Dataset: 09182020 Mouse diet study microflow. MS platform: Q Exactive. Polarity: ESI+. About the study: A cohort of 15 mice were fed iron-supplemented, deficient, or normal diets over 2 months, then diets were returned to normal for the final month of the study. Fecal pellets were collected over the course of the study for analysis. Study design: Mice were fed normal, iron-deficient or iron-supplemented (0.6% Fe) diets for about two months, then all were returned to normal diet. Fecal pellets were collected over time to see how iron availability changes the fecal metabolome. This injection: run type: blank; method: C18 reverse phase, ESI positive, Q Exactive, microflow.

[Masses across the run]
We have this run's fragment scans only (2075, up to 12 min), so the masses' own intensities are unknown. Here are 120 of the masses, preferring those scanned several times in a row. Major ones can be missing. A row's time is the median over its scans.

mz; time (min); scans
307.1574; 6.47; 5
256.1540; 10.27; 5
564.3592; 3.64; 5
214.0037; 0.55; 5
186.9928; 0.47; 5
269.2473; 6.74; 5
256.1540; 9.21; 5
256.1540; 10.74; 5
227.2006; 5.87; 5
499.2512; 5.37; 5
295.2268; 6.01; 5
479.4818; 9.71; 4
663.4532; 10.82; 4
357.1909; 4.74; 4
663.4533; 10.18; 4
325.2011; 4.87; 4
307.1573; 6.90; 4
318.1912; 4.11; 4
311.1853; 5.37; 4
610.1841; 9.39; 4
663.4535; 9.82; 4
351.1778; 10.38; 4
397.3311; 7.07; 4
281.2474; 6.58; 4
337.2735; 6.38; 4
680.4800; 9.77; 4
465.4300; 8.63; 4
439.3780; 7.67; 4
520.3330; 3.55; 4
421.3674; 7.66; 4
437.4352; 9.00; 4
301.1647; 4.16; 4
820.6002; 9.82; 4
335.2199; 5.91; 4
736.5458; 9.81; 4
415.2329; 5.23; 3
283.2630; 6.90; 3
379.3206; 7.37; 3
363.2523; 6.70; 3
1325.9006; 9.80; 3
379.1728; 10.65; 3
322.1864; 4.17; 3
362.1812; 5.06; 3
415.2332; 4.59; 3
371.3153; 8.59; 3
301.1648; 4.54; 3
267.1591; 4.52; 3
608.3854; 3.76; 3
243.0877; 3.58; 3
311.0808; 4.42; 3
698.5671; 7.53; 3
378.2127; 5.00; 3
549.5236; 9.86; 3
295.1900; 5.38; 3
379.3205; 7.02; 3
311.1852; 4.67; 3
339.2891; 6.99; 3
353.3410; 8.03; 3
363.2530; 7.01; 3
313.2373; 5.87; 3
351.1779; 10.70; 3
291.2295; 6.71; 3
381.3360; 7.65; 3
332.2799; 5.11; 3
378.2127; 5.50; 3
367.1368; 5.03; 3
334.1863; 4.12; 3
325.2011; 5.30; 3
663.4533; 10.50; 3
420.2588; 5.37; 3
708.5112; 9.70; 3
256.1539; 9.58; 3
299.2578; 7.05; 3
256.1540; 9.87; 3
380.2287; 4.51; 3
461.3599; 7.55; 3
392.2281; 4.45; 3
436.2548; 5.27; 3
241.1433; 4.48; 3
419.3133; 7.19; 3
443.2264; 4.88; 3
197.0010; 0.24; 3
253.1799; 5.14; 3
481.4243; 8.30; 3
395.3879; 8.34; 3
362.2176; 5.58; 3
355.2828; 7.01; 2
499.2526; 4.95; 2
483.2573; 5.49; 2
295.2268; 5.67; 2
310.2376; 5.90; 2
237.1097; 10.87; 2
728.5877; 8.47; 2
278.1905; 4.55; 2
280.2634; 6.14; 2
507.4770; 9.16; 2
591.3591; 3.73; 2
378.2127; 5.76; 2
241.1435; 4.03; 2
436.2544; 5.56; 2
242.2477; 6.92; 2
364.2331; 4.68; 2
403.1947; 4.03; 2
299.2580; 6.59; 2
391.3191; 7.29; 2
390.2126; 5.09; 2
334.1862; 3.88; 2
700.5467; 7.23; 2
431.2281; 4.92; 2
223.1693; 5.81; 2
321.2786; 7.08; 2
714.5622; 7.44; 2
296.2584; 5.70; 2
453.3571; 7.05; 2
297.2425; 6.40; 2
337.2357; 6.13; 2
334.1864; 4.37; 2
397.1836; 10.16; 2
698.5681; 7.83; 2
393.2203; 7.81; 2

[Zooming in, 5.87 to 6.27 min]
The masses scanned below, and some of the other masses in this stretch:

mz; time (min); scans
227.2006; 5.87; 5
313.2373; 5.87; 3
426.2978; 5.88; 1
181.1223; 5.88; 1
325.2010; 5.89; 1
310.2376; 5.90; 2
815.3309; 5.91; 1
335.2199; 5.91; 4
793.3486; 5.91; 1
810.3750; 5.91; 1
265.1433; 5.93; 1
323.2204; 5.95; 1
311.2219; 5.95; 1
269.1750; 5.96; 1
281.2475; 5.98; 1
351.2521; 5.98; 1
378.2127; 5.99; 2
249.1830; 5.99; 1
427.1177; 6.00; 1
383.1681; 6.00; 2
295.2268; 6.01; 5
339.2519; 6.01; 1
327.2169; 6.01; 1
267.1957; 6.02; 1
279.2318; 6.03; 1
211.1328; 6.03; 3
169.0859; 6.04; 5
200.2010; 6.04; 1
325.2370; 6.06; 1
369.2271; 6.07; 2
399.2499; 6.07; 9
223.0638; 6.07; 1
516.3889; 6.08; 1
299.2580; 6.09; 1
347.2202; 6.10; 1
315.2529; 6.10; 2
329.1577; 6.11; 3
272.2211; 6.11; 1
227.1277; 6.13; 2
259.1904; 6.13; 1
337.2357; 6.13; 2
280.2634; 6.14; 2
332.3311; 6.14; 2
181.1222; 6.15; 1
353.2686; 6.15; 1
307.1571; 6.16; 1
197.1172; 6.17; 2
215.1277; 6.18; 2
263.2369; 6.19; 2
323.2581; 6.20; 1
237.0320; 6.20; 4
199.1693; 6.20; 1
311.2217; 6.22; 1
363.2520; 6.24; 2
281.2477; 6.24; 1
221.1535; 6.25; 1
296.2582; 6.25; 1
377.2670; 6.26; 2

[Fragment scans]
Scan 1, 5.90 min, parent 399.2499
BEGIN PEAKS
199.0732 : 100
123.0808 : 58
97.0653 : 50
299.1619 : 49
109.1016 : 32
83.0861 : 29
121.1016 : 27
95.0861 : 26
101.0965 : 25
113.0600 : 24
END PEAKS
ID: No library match. Formula candidates: C18H40O7P+, score 0.46. Fragments with one fitting formula: 113.0600 C6H9O2+, 109.1016 C8H13+, 101.0965 C6H13O+, 97.0653 C6H9O+, 95.0861 C7H11+, 83.0861 C6H11+.

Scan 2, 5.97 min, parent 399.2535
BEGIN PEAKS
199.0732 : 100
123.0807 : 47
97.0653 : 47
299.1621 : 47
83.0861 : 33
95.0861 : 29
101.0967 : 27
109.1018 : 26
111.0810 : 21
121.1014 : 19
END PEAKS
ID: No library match. Formula: undetermined. Fragments with one fitting formula: 111.0810 C7H11O+, 109.1018 C8H13+, 101.0967 C6H13O+, 97.0653 C6H9O+, 95.0861 C7H11+, 83.0861 C6H11+.

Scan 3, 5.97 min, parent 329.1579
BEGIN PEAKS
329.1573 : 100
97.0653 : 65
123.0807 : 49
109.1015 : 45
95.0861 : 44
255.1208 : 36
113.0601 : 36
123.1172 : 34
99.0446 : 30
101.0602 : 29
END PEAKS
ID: Tentative composition C14H26NaO7+. This ion alone may not settle the call.
Peak formulas, by exact mass:
- m/z 95.0861 C7H11+
- m/z 97.0653 C6H9O+
- m/z 99.0446 C5H7O2+
- m/z 101.0602 C5H9O2+
- m/z 109.1015 C8H13+
- m/z 113.0601 C6H9O2+
- m/z 255.1208 C11H20NaO5+
- m/z 329.1573 C14H26NaO7+ (precursor)

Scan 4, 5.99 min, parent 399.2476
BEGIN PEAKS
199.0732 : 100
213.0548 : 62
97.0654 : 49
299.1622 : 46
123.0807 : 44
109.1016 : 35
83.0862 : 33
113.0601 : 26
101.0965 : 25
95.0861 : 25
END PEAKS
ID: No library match. Formula: undetermined. Fragments with one fitting formula: 113.0601 C6H9O2+, 109.1016 C8H13+, 101.0965 C6H13O+, 97.0654 C6H9O+, 95.0861 C7H11+, 83.0862 C6H11+.

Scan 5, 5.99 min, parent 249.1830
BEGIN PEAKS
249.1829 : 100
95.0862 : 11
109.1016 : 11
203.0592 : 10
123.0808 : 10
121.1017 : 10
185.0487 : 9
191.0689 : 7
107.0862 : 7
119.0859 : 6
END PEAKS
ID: Likely formula C14H26O2 ([M+Na]+, ion C14H26NaO2+). This ion alone may not settle the call.
Peak formulas, by exact mass:
- m/z 95.0862 C7H11+
- m/z 107.0862 C8H11+
- m/z 109.1016 C8H13+
- m/z 119.0859 C9H11+
- m/z 249.1829 C14H26NaO2+ (precursor)

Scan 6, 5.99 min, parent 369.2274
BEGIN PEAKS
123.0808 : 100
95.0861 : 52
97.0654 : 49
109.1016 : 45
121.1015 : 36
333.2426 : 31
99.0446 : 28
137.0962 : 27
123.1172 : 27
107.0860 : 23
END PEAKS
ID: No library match. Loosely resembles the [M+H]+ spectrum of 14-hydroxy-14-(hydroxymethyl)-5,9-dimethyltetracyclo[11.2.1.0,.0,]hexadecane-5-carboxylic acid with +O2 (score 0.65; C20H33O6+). Formula candidates: C20H33O6+, score 0.65. Under C20H33O6+: peaks explained: 109.1016 C8H13+, 107.0860 C8H11+, 99.0446 C5H7O2+, 97.0654 C6H9O+, 95.0861 C7H11+.

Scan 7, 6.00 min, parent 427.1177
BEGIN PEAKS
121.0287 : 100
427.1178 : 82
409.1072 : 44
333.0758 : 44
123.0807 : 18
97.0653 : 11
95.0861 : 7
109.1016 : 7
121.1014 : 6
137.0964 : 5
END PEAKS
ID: Ion formula C26H19O6+; adduct and structure open.
Peak formulas, by exact mass:
- m/z 97.0653 C6H9O+
- m/z 121.0287 C7H5O2+
- m/z 333.0758 C20H13O5+
- m/z 409.1072 C26H17O5+
- m/z 427.1178 C26H19O6+ (precursor)

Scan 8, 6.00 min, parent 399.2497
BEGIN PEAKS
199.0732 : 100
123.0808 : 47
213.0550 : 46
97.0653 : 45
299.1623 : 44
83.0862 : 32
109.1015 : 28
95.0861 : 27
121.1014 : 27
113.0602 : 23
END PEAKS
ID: [M+H]+ of C18H39O7P, probably Tri(butoxyethyl)phosphate, CCCCOCCOP(=O)(OCCOCCCC)OCCOCCCC. This scan alone may not settle the call.
Structure candidates for C18H39O7P [M+H]+, most likely first:
- 73% Tri(butoxyethyl)phosphate, CCCCOCCOP(=O)(OCCOCCCC)OCCOCCCC
- 27% not listed
Peak formulas, by exact mass:
- m/z 83.0862 C6H11+
- m/z 95.0861 C7H11+
- m/z 97.0653 C6H9O+
- m/z 109.1015 C8H13+
- m/z 113.0602 C6H9O2+
- m/z 199.0732 C6H16O5P+
- m/z 299.1623 C12H28O6P+

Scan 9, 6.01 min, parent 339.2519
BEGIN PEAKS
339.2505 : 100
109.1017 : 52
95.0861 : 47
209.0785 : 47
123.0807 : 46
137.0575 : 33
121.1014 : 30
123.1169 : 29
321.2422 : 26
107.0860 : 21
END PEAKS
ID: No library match. Formula: undetermined. Neutral losses: H2O to 321.2422. Fragments with one fitting formula: 109.1017 C8H13+, 107.0860 C8H11+, 95.0861 C7H11+.

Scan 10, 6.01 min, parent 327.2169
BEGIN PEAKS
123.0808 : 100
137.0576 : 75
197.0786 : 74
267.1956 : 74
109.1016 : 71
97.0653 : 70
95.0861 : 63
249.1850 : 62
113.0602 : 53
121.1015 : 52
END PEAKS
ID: Tentative composition C18H31O5+.
Structure candidates for C18H30O5 [M+H]+, most likely first:
- 29% Antibiotic A 121, C=CC(C)(C)C1(C)OC=CC1(C)CC(=O)C(O)C(OC)C(C)O
- 4% COC1C=CC(C)(O)CCC(=O)OC(C)C(C)C(O)CC=C1C
- 67% not listed
Peak formulas, by exact mass:
- m/z 95.0861 C7H11+
- m/z 97.0653 C6H9O+
- m/z 109.1016 C8H13+
- m/z 113.0602 C6H9O2+
- m/z 249.1850 C16H25O2+
- m/z 267.1956 C16H27O3+

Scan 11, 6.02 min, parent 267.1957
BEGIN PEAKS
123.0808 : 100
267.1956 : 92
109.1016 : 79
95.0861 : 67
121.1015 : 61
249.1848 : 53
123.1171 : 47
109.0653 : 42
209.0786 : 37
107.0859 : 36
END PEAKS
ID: Ion formula C16H27O3+; adduct and structure open.
Peak formulas, by exact mass:
- m/z 95.0861 C7H11+
- m/z 107.0859 C8H11+
- m/z 109.0653 C7H9O+
- m/z 109.1016 C8H13+
- m/z 249.1848 C16H25O2+
- m/z 267.1956 C16H27O3+ (precursor)

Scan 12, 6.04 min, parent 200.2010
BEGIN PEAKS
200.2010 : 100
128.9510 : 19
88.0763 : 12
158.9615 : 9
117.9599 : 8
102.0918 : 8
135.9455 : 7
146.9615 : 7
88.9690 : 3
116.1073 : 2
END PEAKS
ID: Likely formula C12H25NO ([M+H]+, ion C12H26NO+).

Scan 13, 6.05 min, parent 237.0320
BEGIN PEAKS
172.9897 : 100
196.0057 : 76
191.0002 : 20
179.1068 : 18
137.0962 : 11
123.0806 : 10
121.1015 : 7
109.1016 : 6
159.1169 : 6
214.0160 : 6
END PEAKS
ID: Probably not a sample metabolite as such: iron adduct ion, FeC9H13N2O2+.

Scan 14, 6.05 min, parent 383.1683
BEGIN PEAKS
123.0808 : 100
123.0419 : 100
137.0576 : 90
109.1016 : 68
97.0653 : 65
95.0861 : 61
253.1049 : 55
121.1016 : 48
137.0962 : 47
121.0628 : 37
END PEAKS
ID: Tentative composition C17H28NaO8+.
Peak formulas, by exact mass:
- m/z 95.0861 C7H11+
- m/z 97.0653 C6H9O+
- m/z 109.1016 C8H13+
- m/z 121.0628 C6H10NaO+
- m/z 137.0576 C6H10NaO2+
- m/z 253.1049 C11H18NaO5+

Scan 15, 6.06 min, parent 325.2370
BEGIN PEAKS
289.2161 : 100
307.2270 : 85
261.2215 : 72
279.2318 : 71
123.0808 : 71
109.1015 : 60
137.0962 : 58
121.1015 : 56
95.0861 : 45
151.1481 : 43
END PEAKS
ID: Ion formula C19H33O4+; adduct and structure open.
Peak formulas, by exact mass:
- m/z 95.0861 C7H11+
- m/z 109.1015 C8H13+
- m/z 151.1481 C11H19+
- m/z 261.2215 C18H29O+
- m/z 279.2318 C18H31O2+
- m/z 289.2161 C19H29O2+
- m/z 307.2270 C19H31O3+

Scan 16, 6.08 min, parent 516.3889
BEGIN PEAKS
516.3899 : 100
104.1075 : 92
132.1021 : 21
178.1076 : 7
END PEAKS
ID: [M+H]+ of C28H53NO7; a weak lead is LDGCC 18:1, CCCCCCCCC=CCCCCCCCC(=O)OCC(O)COC(OCC[N+](C)(C)C)C(=O)[O-] or something close to it.
Peak formulas, by exact mass:
- m/z 104.1075 C5H14NO+
- m/z 132.1021 C6H14NO2+
- m/z 178.1076 C7H16NO4+
- m/z 516.3899 C28H54NO7+ (precursor)

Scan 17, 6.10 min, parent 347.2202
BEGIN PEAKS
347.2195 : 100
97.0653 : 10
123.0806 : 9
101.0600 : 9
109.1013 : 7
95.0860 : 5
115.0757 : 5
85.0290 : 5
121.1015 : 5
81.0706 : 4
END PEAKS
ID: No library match. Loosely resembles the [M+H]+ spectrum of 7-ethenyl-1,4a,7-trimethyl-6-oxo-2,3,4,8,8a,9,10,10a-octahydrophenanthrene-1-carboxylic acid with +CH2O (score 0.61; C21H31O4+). Formula candidates: C19H32NaO4+, score 0.17. Fragments with one fitting formula: 115.0757 C6H11O2+, 109.1013 C8H13+, 101.0600 C5H9O2+, 97.0653 C6H9O+, 95.0860 C7H11+, 85.0290 C4H5O2+, 81.0706 C6H9+.

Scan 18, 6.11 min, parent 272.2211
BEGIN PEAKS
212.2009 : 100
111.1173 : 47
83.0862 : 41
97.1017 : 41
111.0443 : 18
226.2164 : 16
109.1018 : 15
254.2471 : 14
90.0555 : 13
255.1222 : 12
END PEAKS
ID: Likely formula C15H29NO3 ([M+H]+, ion C15H30NO3+).
Structure candidates for C15H29NO3 [M+H]+, most likely first:
- 12% N-Dodecanoyl-N-methylglycine, CCCCCCCCCCCC(=O)N(C)CC(=O)O
- 5% 2-acetamidotridecanoic acid, CCCCCCCCCCCC(NC(C)=O)C(=O)O
- 3% [(2R,3S)-2-formamidododecan-3-yl] acetate, CCCCCCCCCC(OC(C)=O)C(C)NC=O
- 80% not listed
Peak formulas, by exact mass:
- m/z 83.0862 C6H11+
- m/z 90.0555 C3H8NO2+
- m/z 97.1017 C7H13+
- m/z 109.1018 C8H13+
- m/z 111.0443 C6H7O2+
- m/z 111.1173 C8H15+
- m/z 212.2009 C13H26NO+
- m/z 226.2164 C14H28NO+

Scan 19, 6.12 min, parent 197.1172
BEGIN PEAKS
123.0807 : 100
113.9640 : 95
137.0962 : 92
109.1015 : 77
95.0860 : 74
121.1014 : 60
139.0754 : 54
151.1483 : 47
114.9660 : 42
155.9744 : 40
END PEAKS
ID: Ion formula C11H17O3+; adduct and structure open.
Peak formulas, by exact mass:
- m/z 95.0860 C7H11+
- m/z 109.1015 C8H13+
- m/z 139.0754 C8H11O2+

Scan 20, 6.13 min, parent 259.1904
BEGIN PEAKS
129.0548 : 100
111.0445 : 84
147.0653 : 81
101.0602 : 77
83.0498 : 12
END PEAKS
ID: [M+H]+ of C14H26O4; probably Mono(2-ethylhexyl) adipate, CCCCC(CC)COC(=O)CCCCC(=O)O or a near isomer. Likely class: Fatty Acyls.
Structure candidates for C14H26O4 [M+H]+, most likely first:
- 39% Mono(2-ethylhexyl) adipate, CCCCC(CC)COC(=O)CCCCC(=O)O
- 4% Diisobutyl adipate, CC(C)COC(=O)CCCCC(=O)OCC(C)C
- 57% not listed
Peak formulas, by exact mass:
- m/z 83.0498 C5H7O+
- m/z 101.0602 C5H9O2+
- m/z 111.0445 C6H7O2+
- m/z 129.0548 C6H9O3+
- m/z 147.0653 C6H11O4+

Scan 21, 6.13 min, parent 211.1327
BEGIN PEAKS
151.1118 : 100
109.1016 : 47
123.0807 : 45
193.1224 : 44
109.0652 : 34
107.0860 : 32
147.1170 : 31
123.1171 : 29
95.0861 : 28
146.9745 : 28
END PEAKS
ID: Ion formula C12H19O3+; adduct and structure open.
Peak formulas, by exact mass:
- m/z 95.0861 C7H11+
- m/z 107.0860 C8H11+
- m/z 109.0652 C7H9O+
- m/z 109.1016 C8H13+
- m/z 147.1170 C11H15+
- m/z 151.1118 C10H15O+
- m/z 193.1224 C12H17O2+

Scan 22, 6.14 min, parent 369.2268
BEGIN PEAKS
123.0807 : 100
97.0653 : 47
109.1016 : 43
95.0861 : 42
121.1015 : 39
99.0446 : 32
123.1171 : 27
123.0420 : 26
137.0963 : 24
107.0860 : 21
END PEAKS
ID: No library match. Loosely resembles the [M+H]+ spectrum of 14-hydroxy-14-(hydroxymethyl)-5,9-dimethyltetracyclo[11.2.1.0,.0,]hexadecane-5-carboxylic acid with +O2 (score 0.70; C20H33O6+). Formula candidates: C20H33O6+, score 0.68. Under C20H33O6+: fragment formulas: 109.1016 C8H13+, 107.0860 C8H11+, 99.0446 C5H7O2+, 97.0653 C6H9O+, 95.0861 C7H11+.

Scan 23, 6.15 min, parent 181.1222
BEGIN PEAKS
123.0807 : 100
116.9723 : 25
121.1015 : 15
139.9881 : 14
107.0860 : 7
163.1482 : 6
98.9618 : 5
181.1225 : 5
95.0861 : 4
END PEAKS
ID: Ion formula C11H17O2+; adduct and structure open.
Peak formulas, by exact mass:
- m/z 95.0861 C7H11+
- m/z 107.0860 C8H11+
- m/z 181.1225 C11H17O2+ (precursor)

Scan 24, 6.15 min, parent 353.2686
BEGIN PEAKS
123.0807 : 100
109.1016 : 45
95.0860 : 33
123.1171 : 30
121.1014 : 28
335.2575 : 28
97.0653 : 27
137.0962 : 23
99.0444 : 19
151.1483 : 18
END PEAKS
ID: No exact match. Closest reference: FA 18:1;O2 ([M+H-H2O]+ 297.2424), shifted by +56.0262 (+C3H4O). That gives C21H37O4+. Treat the relationship as a lead only.
Peak formulas, by exact mass:
- m/z 95.0860 C7H11+
- m/z 97.0653 C6H9O+
- m/z 109.1016 C8H13+
- m/z 151.1483 C11H19+

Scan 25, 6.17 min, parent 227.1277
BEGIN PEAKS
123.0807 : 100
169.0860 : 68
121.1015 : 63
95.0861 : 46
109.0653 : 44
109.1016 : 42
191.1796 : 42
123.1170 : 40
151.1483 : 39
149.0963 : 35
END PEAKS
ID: Likely formula C12H18O4 ([M+H]+, ion C12H19O4+).
Peak formulas, by exact mass:
- m/z 95.0861 C7H11+
- m/z 109.0653 C7H9O+
- m/z 109.1016 C8H13+
- m/z 149.0963 C10H13O+
- m/z 169.0860 C9H13O3+

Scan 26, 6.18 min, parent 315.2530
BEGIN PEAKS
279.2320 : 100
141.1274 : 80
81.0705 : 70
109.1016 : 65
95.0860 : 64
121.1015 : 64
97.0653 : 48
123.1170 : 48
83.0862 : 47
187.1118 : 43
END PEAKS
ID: Likely formula C18H34O4 ([M+H]+, ion C18H35O4+).
Peak formulas, by exact mass:
- m/z 81.0705 C6H9+
- m/z 83.0862 C6H11+
- m/z 95.0860 C7H11+
- m/z 97.0653 C6H9O+
- m/z 109.1016 C8H13+
- m/z 141.1274 C9H17O+
- m/z 279.2320 C18H31O2+

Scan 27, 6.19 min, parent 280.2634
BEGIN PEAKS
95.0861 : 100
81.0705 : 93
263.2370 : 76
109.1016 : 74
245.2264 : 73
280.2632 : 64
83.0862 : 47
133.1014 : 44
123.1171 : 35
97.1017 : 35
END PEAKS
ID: Ion formula C18H34NO+; adduct and structure open. Likely class: Fatty Acyls.
Peak formulas, by exact mass:
- m/z 81.0705 C6H9+
- m/z 83.0862 C6H11+
- m/z 95.0861 C7H11+
- m/z 97.1017 C7H13+
- m/z 109.1016 C8H13+
- m/z 133.1014 C10H13+
- m/z 245.2264 C18H29+
- m/z 263.2370 C18H31O+
- m/z 280.2632 C18H34NO+ (precursor)

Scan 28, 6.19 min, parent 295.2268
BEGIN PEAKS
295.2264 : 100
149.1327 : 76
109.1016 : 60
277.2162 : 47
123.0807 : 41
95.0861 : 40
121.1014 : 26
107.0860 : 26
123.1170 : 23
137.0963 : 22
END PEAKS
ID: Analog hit: FA 18:2 | [M+H-H2O]+ | delta +31.9898 | +O2. Ion formula C18H31O3+. The formula is firmer than the structure.
Peak formulas, by exact mass:
- m/z 95.0861 C7H11+
- m/z 107.0860 C8H11+
- m/z 109.1016 C8H13+
- m/z 149.1327 C11H17+
- m/z 277.2162 C18H29O2+
- m/z 295.2264 C18H31O3+ (precursor)

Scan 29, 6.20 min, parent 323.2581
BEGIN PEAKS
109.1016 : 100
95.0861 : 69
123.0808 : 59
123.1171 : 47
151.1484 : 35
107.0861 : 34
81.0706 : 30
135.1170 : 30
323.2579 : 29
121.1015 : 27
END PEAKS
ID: Ion formula C20H35O3+; adduct and structure open.
Peak formulas, by exact mass:
- m/z 81.0706 C6H9+
- m/z 95.0861 C7H11+
- m/z 107.0861 C8H11+
- m/z 109.1016 C8H13+
- m/z 151.1484 C11H19+
- m/z 323.2579 C20H35O3+ (precursor)

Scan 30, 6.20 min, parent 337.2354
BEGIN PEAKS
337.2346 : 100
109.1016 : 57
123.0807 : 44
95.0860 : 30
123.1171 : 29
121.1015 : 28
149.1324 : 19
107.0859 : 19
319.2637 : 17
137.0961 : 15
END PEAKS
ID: Appears at about the same time as scan 26, and the two masses fit one molecule, C18H34O4, as [M+H]+ there and [M+Na]+ here. From this scan alone: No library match. Formula candidates: C18H34NaO4+, score 0.16. Fragments with one fitting formula: 149.1324 C11H17+, 109.1016 C8H13+, 107.0859 C8H11+, 95.0860 C7H11+.

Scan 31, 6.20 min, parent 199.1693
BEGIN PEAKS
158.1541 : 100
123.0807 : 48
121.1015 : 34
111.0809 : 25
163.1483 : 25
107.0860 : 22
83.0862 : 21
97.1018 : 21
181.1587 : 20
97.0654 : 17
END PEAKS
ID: Likely formula C12H22O2 ([M+H]+, ion C12H23O2+).
Structure candidates for C12H22O2 [M+H]+, most likely first:
- 32% 5-Dodecanolide, CCCCCCCC1CCCC(=O)O1
- 4% Allyl nonanoate, C=CCOC(=O)CCCCCCCC
- 64% not listed
Peak formulas, by exact mass:
- m/z 83.0862 C6H11+
- m/z 97.0654 C6H9O+
- m/z 97.1018 C7H13+
- m/z 107.0860 C8H11+
- m/z 111.0809 C7H11O+
- m/z 163.1483 C12H19+
- m/z 181.1587 C12H21O+

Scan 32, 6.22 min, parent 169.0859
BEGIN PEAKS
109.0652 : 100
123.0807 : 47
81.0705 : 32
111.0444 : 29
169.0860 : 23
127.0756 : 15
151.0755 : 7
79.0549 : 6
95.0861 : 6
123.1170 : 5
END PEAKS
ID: Ion formula C9H13O3+; adduct and structure open.
Peak formulas, by exact mass:
- m/z 79.0549 C6H7+
- m/z 81.0705 C6H9+
- m/z 95.0861 C7H11+
- m/z 109.0652 C7H9O+
- m/z 111.0444 C6H7O2+
- m/z 127.0756 C7H11O2+
- m/z 151.0755 C9H11O2+
- m/z 169.0860 C9H13O3+ (precursor)

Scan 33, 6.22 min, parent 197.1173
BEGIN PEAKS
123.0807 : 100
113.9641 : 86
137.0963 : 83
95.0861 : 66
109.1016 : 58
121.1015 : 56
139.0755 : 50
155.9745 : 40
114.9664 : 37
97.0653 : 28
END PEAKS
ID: Ion formula C11H17O3+; adduct and structure open.
Peak formulas, by exact mass:
- m/z 95.0861 C7H11+
- m/z 97.0653 C6H9O+
- m/z 109.1016 C8H13+
- m/z 139.0755 C8H11O2+

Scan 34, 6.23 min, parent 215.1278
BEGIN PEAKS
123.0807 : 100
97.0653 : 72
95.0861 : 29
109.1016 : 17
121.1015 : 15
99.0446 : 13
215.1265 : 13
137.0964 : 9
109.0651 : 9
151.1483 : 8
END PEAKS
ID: Ion formula C11H19O4+; adduct and structure open.
Peak formulas, by exact mass:
- m/z 95.0861 C7H11+
- m/z 97.0653 C6H9O+
- m/z 99.0446 C5H7O2+
- m/z 109.0651 C7H9O+
- m/z 109.1016 C8H13+
- m/z 215.1265 C11H19O4+ (precursor)

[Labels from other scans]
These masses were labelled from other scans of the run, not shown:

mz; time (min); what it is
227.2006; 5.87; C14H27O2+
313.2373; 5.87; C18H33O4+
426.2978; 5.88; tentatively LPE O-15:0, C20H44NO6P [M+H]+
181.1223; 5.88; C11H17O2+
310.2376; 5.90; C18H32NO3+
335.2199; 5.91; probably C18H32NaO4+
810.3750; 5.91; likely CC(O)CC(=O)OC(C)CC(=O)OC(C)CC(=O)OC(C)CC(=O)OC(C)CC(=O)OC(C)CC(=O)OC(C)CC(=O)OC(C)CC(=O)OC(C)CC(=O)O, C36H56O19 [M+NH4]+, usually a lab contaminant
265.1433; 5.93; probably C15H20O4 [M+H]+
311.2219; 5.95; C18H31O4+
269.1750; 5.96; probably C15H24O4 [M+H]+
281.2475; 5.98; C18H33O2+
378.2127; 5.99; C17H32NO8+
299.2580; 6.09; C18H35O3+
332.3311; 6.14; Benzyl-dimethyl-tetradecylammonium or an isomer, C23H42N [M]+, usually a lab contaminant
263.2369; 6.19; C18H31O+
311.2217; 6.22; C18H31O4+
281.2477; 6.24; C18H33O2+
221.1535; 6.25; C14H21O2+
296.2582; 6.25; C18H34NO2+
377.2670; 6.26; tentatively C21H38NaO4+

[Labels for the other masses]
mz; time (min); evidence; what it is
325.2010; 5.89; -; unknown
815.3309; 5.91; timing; probably [M+Na]+ of the molecule that gives 810.3750 (C36H56O19), usually a lab contaminant
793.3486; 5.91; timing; probably [M+H]+ of the molecule that gives 810.3750 (C36H56O19), usually a lab contaminant
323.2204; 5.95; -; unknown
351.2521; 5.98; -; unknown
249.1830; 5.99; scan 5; probably C14H26O2 [M+Na]+
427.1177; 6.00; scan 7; C26H19O6+
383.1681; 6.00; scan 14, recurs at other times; tentatively C17H28NaO8+ (perhaps background, or a peak's tail)
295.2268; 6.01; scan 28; C18H31O3+
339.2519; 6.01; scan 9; unknown
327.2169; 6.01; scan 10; tentatively C18H31O5+
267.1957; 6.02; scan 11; C16H27O3+
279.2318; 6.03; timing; probably [M+H-2H2O]+ of the molecule that gives 315.2529 (C18H34O4)
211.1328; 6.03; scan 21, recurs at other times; C12H19O3+ (perhaps background, or a peak's tail)
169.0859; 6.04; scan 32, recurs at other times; C9H13O3+ (perhaps background, or a peak's tail)
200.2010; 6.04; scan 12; probably C12H25NO [M+H]+
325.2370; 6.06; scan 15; C19H33O4+
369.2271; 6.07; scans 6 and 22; unknown
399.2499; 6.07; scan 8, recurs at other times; likely Tri(butoxyethyl)phosphate, C18H39O7P [M+H]+, usually a lab contaminant (perhaps background, or a peak's tail)
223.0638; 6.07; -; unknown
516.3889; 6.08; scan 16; tentatively LDGCC 18:1 or an isomer, C28H53NO7 [M+H]+
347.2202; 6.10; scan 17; unknown
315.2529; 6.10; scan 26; probably C18H34O4 [M+H]+
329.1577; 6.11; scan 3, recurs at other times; tentatively C14H26NaO7+ (perhaps background, or a peak's tail)
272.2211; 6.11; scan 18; probably C15H29NO3 [M+H]+
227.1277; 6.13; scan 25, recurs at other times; probably C12H18O4 [M+H]+ (perhaps background, or a peak's tail)
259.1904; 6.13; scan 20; likely Mono(2-ethylhexyl) adipate or an isomer, C14H26O4 [M+H]+, usually a lab contaminant
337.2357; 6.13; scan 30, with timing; probably [M+Na]+ of the molecule that gives 315.2529 (C18H34O4)
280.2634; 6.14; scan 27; C18H34NO+
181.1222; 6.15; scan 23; C11H17O2+
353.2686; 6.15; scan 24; C21H37O4+
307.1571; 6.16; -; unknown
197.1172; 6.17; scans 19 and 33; C11H17O3+
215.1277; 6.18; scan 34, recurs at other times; C11H19O4+ (perhaps background, or a peak's tail)
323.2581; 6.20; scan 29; C20H35O3+
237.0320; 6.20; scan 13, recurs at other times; probably an iron adduct ion (perhaps background, or a peak's tail)
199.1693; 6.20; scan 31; probably C12H22O2 [M+H]+
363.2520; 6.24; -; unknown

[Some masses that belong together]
- At 5.91 min, 3 masses probably come from one molecule, likely CC(O)CC(=O)OC(C)CC(=O)OC(C)CC(=O)OC(C)CC(=O)OC(C)CC(=O)OC(C)CC(=O)OC(C)CC(=O)OC(C)CC(=O)OC(C)CC(=O)O (C36H56O19), usually a lab contaminant: 810.3750 [M+NH4]+, 793.3486 [M+H]+ and 815.3309 [M+Na]+.
- At 6.10 min, 3 masses probably come from one molecule, C18H34O4: 315.2529 [M+H]+, 337.2357 [M+Na]+ and 279.2318 [M+H-2H2O]+.